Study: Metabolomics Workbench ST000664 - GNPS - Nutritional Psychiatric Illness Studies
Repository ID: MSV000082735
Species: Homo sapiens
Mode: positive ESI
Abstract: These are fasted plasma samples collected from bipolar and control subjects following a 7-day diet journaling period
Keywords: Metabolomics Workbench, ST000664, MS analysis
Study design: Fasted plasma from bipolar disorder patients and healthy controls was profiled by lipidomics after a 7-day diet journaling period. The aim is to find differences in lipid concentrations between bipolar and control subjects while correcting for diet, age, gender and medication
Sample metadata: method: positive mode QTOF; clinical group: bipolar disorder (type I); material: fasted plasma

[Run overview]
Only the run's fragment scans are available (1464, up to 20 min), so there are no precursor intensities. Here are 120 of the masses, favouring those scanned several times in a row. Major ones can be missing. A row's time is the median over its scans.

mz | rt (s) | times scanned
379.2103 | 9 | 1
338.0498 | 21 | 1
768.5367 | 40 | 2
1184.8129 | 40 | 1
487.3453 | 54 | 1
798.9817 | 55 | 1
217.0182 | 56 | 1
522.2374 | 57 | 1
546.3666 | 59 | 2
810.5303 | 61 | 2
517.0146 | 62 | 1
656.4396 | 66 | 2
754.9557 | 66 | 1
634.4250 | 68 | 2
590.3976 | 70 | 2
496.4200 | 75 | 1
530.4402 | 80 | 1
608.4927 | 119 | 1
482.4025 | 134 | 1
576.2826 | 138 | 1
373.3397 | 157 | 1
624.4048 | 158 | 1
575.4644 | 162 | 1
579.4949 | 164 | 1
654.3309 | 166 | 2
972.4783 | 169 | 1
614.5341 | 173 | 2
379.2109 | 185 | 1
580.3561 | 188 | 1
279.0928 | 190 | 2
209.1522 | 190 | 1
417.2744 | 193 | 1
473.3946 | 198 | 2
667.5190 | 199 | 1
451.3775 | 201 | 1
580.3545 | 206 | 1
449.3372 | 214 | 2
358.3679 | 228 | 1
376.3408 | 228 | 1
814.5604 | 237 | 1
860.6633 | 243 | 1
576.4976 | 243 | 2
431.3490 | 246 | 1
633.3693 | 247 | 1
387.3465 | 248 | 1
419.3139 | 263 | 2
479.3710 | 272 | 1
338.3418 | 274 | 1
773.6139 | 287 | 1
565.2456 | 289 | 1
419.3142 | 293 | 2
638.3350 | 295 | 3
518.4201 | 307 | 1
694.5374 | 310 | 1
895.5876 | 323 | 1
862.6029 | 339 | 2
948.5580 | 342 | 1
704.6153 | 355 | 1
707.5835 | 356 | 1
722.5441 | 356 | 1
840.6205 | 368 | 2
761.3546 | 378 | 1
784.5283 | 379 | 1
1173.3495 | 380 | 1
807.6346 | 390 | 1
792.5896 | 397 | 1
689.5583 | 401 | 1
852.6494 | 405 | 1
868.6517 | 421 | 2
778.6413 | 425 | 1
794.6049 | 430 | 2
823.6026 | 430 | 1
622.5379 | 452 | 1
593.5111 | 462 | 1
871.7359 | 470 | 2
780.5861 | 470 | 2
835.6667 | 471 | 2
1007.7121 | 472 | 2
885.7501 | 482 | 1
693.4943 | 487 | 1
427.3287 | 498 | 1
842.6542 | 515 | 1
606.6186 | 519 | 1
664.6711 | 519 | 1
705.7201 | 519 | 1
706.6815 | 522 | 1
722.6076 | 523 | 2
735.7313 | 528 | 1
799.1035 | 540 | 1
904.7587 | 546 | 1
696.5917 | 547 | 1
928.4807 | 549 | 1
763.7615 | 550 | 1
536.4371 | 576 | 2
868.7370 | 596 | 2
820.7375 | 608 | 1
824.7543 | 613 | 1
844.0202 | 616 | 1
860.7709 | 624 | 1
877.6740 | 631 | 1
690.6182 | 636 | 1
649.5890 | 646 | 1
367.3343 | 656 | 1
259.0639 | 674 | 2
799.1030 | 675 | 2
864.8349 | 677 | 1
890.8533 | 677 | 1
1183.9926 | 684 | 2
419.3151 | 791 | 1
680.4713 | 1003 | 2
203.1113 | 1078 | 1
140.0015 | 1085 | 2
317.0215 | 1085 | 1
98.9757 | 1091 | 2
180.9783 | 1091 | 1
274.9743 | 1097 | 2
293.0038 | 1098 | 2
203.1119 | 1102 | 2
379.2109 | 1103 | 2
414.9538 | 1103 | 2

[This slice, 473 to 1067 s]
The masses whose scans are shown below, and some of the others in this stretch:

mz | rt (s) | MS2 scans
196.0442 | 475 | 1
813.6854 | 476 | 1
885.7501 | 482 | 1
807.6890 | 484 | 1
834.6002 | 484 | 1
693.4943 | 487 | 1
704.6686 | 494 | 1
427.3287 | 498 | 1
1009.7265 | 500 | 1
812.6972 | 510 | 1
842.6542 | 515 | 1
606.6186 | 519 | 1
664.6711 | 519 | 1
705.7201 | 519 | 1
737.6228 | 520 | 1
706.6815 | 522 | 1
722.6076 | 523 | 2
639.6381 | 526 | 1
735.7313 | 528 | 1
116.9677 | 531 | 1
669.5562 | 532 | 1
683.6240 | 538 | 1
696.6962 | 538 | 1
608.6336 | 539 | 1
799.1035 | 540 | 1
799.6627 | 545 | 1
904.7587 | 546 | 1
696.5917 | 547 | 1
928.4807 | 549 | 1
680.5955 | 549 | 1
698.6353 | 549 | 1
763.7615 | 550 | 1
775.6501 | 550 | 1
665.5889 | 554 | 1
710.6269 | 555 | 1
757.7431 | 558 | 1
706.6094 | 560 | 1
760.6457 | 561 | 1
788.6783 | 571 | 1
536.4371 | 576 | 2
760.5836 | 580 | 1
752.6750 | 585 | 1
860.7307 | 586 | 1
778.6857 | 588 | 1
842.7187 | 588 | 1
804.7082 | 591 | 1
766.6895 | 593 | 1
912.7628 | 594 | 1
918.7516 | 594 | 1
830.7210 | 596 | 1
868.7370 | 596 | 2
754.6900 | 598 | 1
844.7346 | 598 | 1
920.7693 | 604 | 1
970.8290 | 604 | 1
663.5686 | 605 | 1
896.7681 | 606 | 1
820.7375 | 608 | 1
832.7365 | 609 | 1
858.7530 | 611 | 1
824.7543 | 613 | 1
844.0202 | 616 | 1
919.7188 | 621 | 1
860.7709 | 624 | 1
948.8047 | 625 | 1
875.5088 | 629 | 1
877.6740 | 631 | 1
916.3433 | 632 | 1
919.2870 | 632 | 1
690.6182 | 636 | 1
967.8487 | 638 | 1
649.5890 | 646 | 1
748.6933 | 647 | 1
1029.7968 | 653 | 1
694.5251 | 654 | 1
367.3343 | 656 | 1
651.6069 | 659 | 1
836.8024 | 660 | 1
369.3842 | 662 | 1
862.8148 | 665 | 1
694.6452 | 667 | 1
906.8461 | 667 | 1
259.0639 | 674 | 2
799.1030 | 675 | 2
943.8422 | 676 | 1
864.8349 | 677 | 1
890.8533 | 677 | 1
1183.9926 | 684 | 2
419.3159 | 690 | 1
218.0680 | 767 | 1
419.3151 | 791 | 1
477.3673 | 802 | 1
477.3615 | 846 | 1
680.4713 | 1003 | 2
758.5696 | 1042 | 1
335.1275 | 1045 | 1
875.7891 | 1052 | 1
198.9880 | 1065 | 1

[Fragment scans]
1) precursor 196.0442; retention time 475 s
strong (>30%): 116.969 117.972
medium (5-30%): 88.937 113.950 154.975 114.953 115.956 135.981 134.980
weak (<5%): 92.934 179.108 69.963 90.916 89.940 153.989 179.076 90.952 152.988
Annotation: Reads as inorganic or metal-containing ion. Estimated probability 0.80.

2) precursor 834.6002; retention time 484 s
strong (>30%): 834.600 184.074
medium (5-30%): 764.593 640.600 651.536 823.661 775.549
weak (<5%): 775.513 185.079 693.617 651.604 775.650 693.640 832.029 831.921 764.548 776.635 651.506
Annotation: phosphatidylcholine; PC 40:6; C48H84NO8P; [M+H]+.
Peaks: m/z 184.074 C5H15NO4P+; m/z 693.617 C47H81O3+; m/z 764.593 C45H83NO6P+ (C3H2O2 lost); m/z 775.549 C45H78NO7P+•; m/z 834.600 C48H85NO8P+ (precursor)

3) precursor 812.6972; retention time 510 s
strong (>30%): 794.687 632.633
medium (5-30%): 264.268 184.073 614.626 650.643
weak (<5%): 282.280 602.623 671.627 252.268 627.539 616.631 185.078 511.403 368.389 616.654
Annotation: Ion C48H94NO8+, likely [M+H]+ of C48H93NO8; structure open. Estimated probability 1.00.
Peaks: m/z 264.268 C18H34N+; m/z 614.626 C42H80NO+; m/z 632.633 C42H82NO2+; m/z 650.643 C42H84NO3+; m/z 794.687 C48H92NO7+ (H2O lost)

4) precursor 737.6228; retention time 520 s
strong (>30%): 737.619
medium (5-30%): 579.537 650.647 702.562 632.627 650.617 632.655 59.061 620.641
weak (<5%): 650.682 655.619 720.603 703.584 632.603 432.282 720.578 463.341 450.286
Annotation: Mass differences fit NH3 to 720.603. Small ions: 59.061 C2H7N2+.

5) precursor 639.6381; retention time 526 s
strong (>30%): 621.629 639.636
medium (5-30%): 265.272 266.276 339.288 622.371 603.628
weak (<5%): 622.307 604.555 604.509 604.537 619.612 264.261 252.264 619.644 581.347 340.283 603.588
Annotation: Mass differences fit H2O to 621.629. Tentative formulas, best first: C40H83N2O3+, score 0.89. The first would be C40H82N2O3 as [M+H]+. If C40H83N2O3+: assigned ions: 621.629 C40H81N2O2+, 339.288 C21H39O3+.

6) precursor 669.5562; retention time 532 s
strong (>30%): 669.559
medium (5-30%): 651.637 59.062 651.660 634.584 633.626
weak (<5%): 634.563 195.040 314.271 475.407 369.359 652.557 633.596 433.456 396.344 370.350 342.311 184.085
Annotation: Best ion formula, uncertain: C42H78KO3+. Another ion of the same compound would help confirm this.

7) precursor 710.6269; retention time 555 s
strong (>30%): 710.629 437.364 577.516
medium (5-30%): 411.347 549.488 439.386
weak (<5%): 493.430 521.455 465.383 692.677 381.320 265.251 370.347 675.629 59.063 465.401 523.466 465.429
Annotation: triacylglycerol; TG 40:1; C43H80O6; [M+NH4]+.
Peaks: m/z 370.347 C26H44N+; m/z 411.347 C25H47O4+; m/z 437.364 C27H49O4+; m/z 493.430 C31H57O4+; m/z 521.455 C33H61O4+; m/z 549.488 C35H65O4+; m/z 710.629 C43H84NO6+ (precursor)

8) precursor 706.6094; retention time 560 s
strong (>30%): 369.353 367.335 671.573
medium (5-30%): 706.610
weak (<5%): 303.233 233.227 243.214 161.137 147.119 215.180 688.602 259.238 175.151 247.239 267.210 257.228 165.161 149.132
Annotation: [M+NH4]+ of CE 20:4;O, C47H76O3. Estimated probability 0.98.
Peaks: m/z 367.335 C27H43+; m/z 369.353 C27H45+; m/z 706.610 C47H80NO3+ (precursor)

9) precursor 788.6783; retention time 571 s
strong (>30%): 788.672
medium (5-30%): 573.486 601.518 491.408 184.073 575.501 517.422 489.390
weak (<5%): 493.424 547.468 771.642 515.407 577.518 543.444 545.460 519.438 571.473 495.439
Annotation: Level 4: C49H90NO6+.
Peaks: m/z 491.408 C31H55O4+; m/z 493.424 C31H57O4+; m/z 495.439 C31H59O4+; m/z 515.407 C33H55O4+; m/z 543.444 C35H59O4+; m/z 545.460 C35H61O4+; m/z 571.473 C37H63O4+; m/z 573.486 C37H65O4+; m/z 575.501 C37H67O4+; m/z 577.518 C37H69O4+; m/z 601.518 C39H69O4+; m/z 788.672 C49H90NO6+ (precursor)

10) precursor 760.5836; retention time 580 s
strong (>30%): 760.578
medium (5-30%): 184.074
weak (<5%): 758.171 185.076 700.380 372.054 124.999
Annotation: [M+H]+ of PC 34:1, C42H82NO8P (rule-based lipid annotation).
Peaks: m/z 184.074 C5H15NO4P+; m/z 760.578 C42H83NO8P+ (precursor)

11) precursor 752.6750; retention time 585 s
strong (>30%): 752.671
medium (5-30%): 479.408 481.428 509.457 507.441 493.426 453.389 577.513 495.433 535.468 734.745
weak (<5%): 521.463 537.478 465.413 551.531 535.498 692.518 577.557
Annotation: Level 3: TG 43:1 | C46H86O6 | [M+NH4]+.
Peaks: m/z 479.408 C30H55O4+; m/z 481.428 C30H57O4+; m/z 493.426 C31H57O4+; m/z 507.441 C32H59O4+; m/z 509.457 C32H61O4+; m/z 577.557 C38H73O3+; m/z 752.671 C46H90NO6+ (precursor)

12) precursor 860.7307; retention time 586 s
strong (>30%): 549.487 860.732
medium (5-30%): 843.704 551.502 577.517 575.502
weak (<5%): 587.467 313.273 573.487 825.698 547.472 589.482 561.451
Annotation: Ion C53H98NO7+, likely [M+NH4]+ of C53H94O7; structure open. Estimated probability 0.98.
Peaks: m/z 549.487 C35H65O4+; m/z 551.502 C35H67O4+; m/z 575.502 C37H67O4+; m/z 577.517 C37H69O4+; m/z 587.467 C37H63O5+; m/z 843.704 C53H95O7+ (NH3 lost); m/z 860.732 C53H98NO7+ (precursor)

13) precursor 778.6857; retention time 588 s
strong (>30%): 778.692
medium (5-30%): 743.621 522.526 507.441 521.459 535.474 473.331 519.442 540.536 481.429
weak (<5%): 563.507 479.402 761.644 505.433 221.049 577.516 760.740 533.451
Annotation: Composition C48H92NO6+; not identified further. Estimated probability 1.00. Likely class: Glycerolipids.
Peaks: m/z 481.429 C30H57O4+; m/z 507.441 C32H59O4+; m/z 519.442 C33H59O4+; m/z 521.459 C33H61O4+; m/z 522.526 C34H68NO2+; m/z 535.474 C34H63O4+; m/z 540.536 C34H70NO3+; m/z 563.507 C36H67O4+; m/z 577.516 C37H69O4+; m/z 778.692 C48H92NO6+ (precursor)

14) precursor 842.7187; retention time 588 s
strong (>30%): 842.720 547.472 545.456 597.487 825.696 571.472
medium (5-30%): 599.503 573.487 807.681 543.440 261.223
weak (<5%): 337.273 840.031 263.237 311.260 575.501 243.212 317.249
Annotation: Lipid: TG 50:5 (C53H92O6, [M+NH4]+). Only the total of carbons and double bonds is known.
Peaks: m/z 261.223 C18H29O+; m/z 337.273 C21H37O3+; m/z 543.440 C35H59O4+; m/z 545.456 C35H61O4+; m/z 547.472 C35H63O4+; m/z 571.472 C37H63O4+; m/z 573.487 C37H65O4+; m/z 597.487 C39H65O4+; m/z 599.503 C39H67O4+; m/z 825.696 C53H93O6+ (NH3 lost); m/z 842.720 C53H96NO6+ (precursor)

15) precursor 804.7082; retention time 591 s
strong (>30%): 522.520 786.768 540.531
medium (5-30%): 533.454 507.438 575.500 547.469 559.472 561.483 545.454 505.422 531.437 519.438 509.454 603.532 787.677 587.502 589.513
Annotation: triacylglycerol; TG 47:3; C50H90O6; [M+NH4]+.
Peaks: m/z 519.438 C33H59O4+; m/z 522.520 C38H66+•; m/z 533.454 C34H61O4+; m/z 540.531 C38H68O+•; m/z 559.472 C36H63O4+; m/z 587.502 C38H67O4+

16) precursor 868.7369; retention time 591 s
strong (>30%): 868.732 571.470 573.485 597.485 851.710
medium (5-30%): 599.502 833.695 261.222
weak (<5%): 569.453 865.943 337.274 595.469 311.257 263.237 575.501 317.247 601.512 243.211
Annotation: Level 3: TG 52:6 | C55H94O6 | [M+NH4]+.
Peaks: m/z 261.222 C18H29O+; m/z 263.237 C18H31O+; m/z 311.257 C19H35O3+; m/z 337.274 C21H37O3+; m/z 571.470 C37H63O4+; m/z 597.485 C39H65O4+; m/z 599.502 C39H67O4+; m/z 851.710 C55H95O6+ (NH3 lost); m/z 868.732 C55H98NO6+ (precursor)

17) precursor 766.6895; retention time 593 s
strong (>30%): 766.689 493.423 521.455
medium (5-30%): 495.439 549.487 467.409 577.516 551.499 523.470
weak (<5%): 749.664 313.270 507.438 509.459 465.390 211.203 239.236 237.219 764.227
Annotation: Level 3: TG 44:1 | C47H88O6 | [M+NH4]+.
Peaks: m/z 467.409 C29H55O4+; m/z 493.423 C31H57O4+; m/z 495.439 C31H59O4+; m/z 521.455 C33H61O4+; m/z 549.487 C35H65O4+; m/z 766.689 C47H92NO6+ (precursor)

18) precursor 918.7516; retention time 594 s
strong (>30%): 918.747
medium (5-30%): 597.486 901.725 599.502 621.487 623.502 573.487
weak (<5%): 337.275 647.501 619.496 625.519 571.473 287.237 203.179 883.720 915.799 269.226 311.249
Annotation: [M+NH4]+ of TG 56:9, C59H96O6 (rule-based lipid annotation).
Peaks: m/z 203.179 C15H23+; m/z 269.226 C20H29+; m/z 287.237 C20H31O+; m/z 337.275 C21H37O3+; m/z 571.473 C37H63O4+; m/z 573.487 C37H65O4+; m/z 597.486 C39H65O4+; m/z 599.502 C39H67O4+; m/z 619.496 C38H67O6+; m/z 621.487 C41H65O4+; m/z 623.502 C41H67O4+; m/z 625.519 C41H69O4+; m/z 647.501 C43H67O4+; m/z 883.720 C59H95O5+ (H2O + NH3 lost); m/z 901.725 C59H97O6+ (NH3 lost); m/z 918.747 C59H100NO6+ (precursor)

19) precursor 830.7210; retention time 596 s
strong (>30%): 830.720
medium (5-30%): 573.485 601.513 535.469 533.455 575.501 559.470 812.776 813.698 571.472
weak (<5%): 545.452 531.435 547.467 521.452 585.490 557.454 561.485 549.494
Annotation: Level 3: TG 49:4 | C52H92O6 | [M+NH4]+. Sum composition; the individual chains are not resolved.
Peaks: m/z 533.455 C34H61O4+; m/z 557.454 C36H61O4+; m/z 559.470 C36H63O4+; m/z 571.472 C37H63O4+; m/z 573.485 C37H65O4+; m/z 575.501 C37H67O4+; m/z 585.490 C38H65O4+; m/z 813.698 C52H93O6+ (NH3 lost); m/z 830.720 C52H96NO6+ (precursor)

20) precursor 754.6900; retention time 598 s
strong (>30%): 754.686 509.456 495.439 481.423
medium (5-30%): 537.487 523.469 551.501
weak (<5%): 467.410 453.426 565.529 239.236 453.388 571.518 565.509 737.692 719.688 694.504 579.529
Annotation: Level 3: TG 43:0 | C46H88O6 | [M+NH4]+. Sum composition; the individual chains are not resolved.
Peaks: m/z 467.410 C29H55O4+; m/z 481.423 C30H57O4+; m/z 495.439 C31H59O4+; m/z 509.456 C32H61O4+; m/z 537.487 C34H65O4+; m/z 551.501 C35H67O4+; m/z 754.686 C46H92NO6+ (precursor)

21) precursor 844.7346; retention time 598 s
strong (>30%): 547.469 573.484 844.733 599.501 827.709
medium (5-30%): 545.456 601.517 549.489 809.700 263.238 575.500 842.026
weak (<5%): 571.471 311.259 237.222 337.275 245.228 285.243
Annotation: Level 3: TG 50:4 | C53H94O6 | [M+NH4]+.
Peaks: m/z 263.238 C18H31O+; m/z 545.456 C35H61O4+; m/z 549.489 C35H65O4+; m/z 571.471 C37H63O4+; m/z 599.501 C39H67O4+; m/z 601.517 C39H69O4+; m/z 809.700 C53H93O5+ (H2O + NH3 lost); m/z 827.709 C53H95O6+ (NH3 lost); m/z 844.733 C53H98NO6+ (precursor)

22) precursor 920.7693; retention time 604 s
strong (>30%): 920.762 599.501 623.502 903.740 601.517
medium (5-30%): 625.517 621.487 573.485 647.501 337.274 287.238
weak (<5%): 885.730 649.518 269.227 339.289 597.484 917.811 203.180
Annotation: Level 3: TG 56:8 | C59H98O6 | [M+NH4]+.
Peaks: m/z 203.180 C15H23+; m/z 269.227 C20H29+; m/z 287.238 C20H31O+; m/z 337.274 C21H37O3+; m/z 339.289 C21H39O3+; m/z 573.485 C37H65O4+; m/z 599.501 C39H67O4+; m/z 601.517 C39H69O4+; m/z 621.487 C41H65O4+; m/z 623.502 C41H67O4+; m/z 625.517 C41H69O4+; m/z 647.501 C43H67O4+; m/z 649.518 C43H69O4+; m/z 885.730 C59H97O5+ (H2O + NH3 lost); m/z 903.740 C59H99O6+ (NH3 lost); m/z 920.762 C59H102NO6+ (precursor)

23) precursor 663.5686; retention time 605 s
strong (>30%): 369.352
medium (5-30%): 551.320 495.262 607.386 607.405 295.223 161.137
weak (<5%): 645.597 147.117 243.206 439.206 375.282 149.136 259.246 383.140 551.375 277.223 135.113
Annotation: Ion C45H75O3+, likely [M+H]+ of C45H74O3; structure open. Estimated probability 0.94.
Peaks: m/z 369.352 C27H45+

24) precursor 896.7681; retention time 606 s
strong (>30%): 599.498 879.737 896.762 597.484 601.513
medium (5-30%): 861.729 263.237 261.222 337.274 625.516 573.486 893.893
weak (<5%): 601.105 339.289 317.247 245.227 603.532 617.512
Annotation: Formula only (level 4): ion C57H102NO6+; adduct uncertain.
Peaks: m/z 261.222 C18H29O+; m/z 263.237 C18H31O+; m/z 337.274 C21H37O3+; m/z 339.289 C21H39O3+; m/z 573.486 C37H65O4+; m/z 625.516 C41H69O4+; m/z 896.762 C57H102NO6+ (precursor)

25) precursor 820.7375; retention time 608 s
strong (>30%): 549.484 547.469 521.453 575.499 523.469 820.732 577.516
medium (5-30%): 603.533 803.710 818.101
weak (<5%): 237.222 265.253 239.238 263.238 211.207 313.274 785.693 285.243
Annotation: Lipid: TG 48:2 (C51H94O6, [M+NH4]+).
Peaks: m/z 237.222 C16H29O+; m/z 603.533 C39H71O4+; m/z 803.710 C51H95O6+ (NH3 lost); m/z 820.732 C51H98NO6+ (precursor)

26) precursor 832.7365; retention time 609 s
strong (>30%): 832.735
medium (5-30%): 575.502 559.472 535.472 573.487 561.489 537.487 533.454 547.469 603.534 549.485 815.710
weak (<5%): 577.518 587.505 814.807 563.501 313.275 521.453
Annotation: [M+NH4]+ of TG 49:3, C52H94O6 (rule-based lipid annotation).
Peaks: m/z 313.275 C19H37O3+; m/z 533.454 C34H61O4+; m/z 535.472 C34H63O4+; m/z 537.487 C34H65O4+; m/z 549.485 C35H65O4+; m/z 559.472 C36H63O4+; m/z 561.489 C36H65O4+; m/z 563.501 C36H67O4+; m/z 573.487 C37H65O4+; m/z 575.502 C37H67O4+; m/z 577.518 C37H69O4+; m/z 587.505 C38H67O4+; m/z 603.534 C39H71O4+; m/z 815.710 C52H95O6+ (NH3 lost); m/z 832.735 C52H98NO6+ (precursor)

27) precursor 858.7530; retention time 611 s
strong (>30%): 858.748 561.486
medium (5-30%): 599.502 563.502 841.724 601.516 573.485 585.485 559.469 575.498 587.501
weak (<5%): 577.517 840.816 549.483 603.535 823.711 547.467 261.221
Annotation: triacylglycerol; TG 51:4; C54H96O6; [M+NH4]+. Sum composition; the individual chains are not resolved.
Peaks: m/z 261.221 C18H29O+; m/z 561.486 C36H65O4+; m/z 563.502 C36H67O4+; m/z 577.517 C37H69O4+; m/z 585.485 C38H65O4+; m/z 587.501 C38H67O4+; m/z 599.502 C39H67O4+; m/z 603.535 C39H71O4+; m/z 841.724 C54H97O6+ (NH3 lost); m/z 858.748 C54H100NO6+ (precursor)

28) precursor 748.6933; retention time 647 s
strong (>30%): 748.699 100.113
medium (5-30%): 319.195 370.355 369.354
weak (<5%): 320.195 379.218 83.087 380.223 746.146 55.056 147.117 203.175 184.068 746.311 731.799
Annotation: Best ion formula, uncertain: C51H90NO2+. Estimated probability 0.43.
Peaks: m/z 83.087 C6H11+; m/z 369.354 C27H45+; m/z 748.699 C51H90NO2+ (precursor)

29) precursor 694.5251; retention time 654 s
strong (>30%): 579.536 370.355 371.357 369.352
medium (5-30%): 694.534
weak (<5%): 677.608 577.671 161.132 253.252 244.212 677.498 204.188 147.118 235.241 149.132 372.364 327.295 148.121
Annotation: No annotation.

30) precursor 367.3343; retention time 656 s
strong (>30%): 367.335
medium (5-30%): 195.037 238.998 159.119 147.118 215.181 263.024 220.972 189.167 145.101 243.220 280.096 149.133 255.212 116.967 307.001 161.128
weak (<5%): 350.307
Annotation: Best ion formula, uncertain: C27H43+.

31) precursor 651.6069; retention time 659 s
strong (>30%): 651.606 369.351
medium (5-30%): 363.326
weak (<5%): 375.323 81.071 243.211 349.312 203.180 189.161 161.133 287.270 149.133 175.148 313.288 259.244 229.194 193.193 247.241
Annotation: Tentatively the lipid CE 18:1 (C45H78O2, [M+H]+). Estimated probability 0.60.
Peaks: m/z 81.071 C6H9+; m/z 243.211 C18H27+; m/z 349.312 C23H41O2+; m/z 363.326 C24H43O2+; m/z 369.351 C27H45+; m/z 651.606 C45H79O2+ (precursor)

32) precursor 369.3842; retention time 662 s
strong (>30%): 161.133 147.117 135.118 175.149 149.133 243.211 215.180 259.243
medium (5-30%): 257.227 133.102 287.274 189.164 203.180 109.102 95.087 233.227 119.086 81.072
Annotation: Small ions: 161.133 C12H17+, 149.133 C11H17+, 147.117 C11H15+, 135.118 C10H15+, 133.102 C10H13+, 119.086 C9H11+, 109.102 C8H13+. Tentative formulas, best first: C23H49N2O+, score 0.22.

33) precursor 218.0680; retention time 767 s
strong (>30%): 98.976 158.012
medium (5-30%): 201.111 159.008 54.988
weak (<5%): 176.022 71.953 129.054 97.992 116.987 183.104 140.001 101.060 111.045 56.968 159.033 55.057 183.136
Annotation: Reads as calcium adduct ion (CaC5H17NO4Na+). Estimated probability 0.55.

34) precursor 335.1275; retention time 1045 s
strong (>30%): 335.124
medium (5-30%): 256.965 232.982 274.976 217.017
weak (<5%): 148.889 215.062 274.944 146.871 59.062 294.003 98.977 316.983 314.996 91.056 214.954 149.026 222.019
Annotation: Best ion formula, uncertain: C19H20NaO4+. Another ion of the same compound would help confirm this.

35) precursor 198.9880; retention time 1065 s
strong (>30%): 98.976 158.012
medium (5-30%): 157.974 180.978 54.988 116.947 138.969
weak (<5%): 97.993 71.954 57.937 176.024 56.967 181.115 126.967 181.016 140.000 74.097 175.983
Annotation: Reads as inorganic or metal-containing ion. Estimated probability 0.80.

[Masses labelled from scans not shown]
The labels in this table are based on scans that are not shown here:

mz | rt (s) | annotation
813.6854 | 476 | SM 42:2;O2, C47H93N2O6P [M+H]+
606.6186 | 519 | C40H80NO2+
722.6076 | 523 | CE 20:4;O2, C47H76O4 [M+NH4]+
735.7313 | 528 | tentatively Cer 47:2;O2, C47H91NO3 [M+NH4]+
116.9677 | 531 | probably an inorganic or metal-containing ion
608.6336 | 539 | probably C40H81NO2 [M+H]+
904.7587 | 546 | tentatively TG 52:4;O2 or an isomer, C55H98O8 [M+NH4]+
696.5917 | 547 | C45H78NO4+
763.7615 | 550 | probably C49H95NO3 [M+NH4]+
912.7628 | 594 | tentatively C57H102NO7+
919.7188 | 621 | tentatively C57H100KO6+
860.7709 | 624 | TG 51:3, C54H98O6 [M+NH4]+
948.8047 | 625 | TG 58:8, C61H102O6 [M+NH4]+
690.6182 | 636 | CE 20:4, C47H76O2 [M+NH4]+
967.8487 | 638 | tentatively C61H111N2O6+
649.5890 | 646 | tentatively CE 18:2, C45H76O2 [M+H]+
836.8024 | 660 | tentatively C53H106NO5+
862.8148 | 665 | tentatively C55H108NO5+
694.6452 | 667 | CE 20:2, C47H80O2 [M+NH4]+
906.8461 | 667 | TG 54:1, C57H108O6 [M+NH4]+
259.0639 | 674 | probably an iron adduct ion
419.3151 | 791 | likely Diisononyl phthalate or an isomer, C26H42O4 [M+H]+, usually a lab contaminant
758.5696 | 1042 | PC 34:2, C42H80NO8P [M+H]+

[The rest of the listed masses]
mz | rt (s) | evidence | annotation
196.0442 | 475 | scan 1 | probably an inorganic or metal-containing ion
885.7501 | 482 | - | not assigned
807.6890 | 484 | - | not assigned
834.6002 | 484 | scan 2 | PC 40:6, C48H84NO8P [M+H]+
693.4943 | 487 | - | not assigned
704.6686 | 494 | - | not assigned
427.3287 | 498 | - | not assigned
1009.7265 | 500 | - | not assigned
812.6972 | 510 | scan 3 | probably C48H93NO8 [M+H]+
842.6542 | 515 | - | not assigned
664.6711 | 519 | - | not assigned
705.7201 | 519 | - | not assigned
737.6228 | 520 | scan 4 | not assigned
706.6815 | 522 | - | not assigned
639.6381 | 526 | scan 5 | not assigned
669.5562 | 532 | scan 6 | tentatively C42H78KO3+
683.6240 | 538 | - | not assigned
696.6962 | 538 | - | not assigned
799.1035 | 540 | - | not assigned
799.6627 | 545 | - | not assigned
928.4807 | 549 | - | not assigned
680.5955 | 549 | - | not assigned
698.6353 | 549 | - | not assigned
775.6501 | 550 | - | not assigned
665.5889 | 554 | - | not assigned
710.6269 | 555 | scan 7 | TG 40:1, C43H80O6 [M+NH4]+
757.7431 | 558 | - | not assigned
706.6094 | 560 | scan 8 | CE 20:4;O, C47H76O3 [M+NH4]+
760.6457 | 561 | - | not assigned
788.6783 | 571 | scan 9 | C49H90NO6+
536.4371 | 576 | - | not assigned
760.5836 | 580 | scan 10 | PC 34:1, C42H82NO8P [M+H]+
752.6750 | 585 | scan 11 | TG 43:1, C46H86O6 [M+NH4]+
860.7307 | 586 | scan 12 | probably C53H94O7 [M+NH4]+
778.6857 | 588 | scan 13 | C48H92NO6+
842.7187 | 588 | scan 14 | TG 50:5, C53H92O6 [M+NH4]+
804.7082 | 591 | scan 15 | TG 47:3, C50H90O6 [M+NH4]+
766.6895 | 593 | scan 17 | TG 44:1, C47H88O6 [M+NH4]+
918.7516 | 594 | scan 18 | TG 56:9, C59H96O6 [M+NH4]+
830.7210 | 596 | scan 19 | TG 49:4, C52H92O6 [M+NH4]+
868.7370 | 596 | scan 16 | TG 52:6, C55H94O6 [M+NH4]+
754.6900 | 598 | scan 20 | TG 43:0, C46H88O6 [M+NH4]+
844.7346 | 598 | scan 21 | TG 50:4, C53H94O6 [M+NH4]+
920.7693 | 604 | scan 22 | TG 56:8, C59H98O6 [M+NH4]+
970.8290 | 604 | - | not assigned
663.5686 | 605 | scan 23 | probably C45H74O3 [M+H]+
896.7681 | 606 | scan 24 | C57H102NO6+
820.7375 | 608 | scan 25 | TG 48:2, C51H94O6 [M+NH4]+
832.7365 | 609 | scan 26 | TG 49:3, C52H94O6 [M+NH4]+
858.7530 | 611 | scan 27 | TG 51:4, C54H96O6 [M+NH4]+
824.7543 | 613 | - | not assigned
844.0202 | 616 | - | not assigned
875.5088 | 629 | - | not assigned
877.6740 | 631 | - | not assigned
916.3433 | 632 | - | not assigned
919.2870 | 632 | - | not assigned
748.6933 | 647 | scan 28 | tentatively C51H90NO2+
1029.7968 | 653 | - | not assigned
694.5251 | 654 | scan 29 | not assigned
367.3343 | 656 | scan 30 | tentatively C27H43+
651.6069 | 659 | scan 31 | tentatively CE 18:1, C45H78O2 [M+H]+
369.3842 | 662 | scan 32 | not assigned
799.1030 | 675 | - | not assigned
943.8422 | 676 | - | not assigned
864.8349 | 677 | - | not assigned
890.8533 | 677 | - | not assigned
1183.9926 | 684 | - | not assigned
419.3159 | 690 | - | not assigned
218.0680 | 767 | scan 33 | probably a calcium adduct ion
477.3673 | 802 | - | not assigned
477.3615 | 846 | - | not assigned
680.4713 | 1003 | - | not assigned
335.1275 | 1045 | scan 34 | tentatively C19H20NaO4+
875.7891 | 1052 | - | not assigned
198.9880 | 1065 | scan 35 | probably an inorganic or metal-containing ion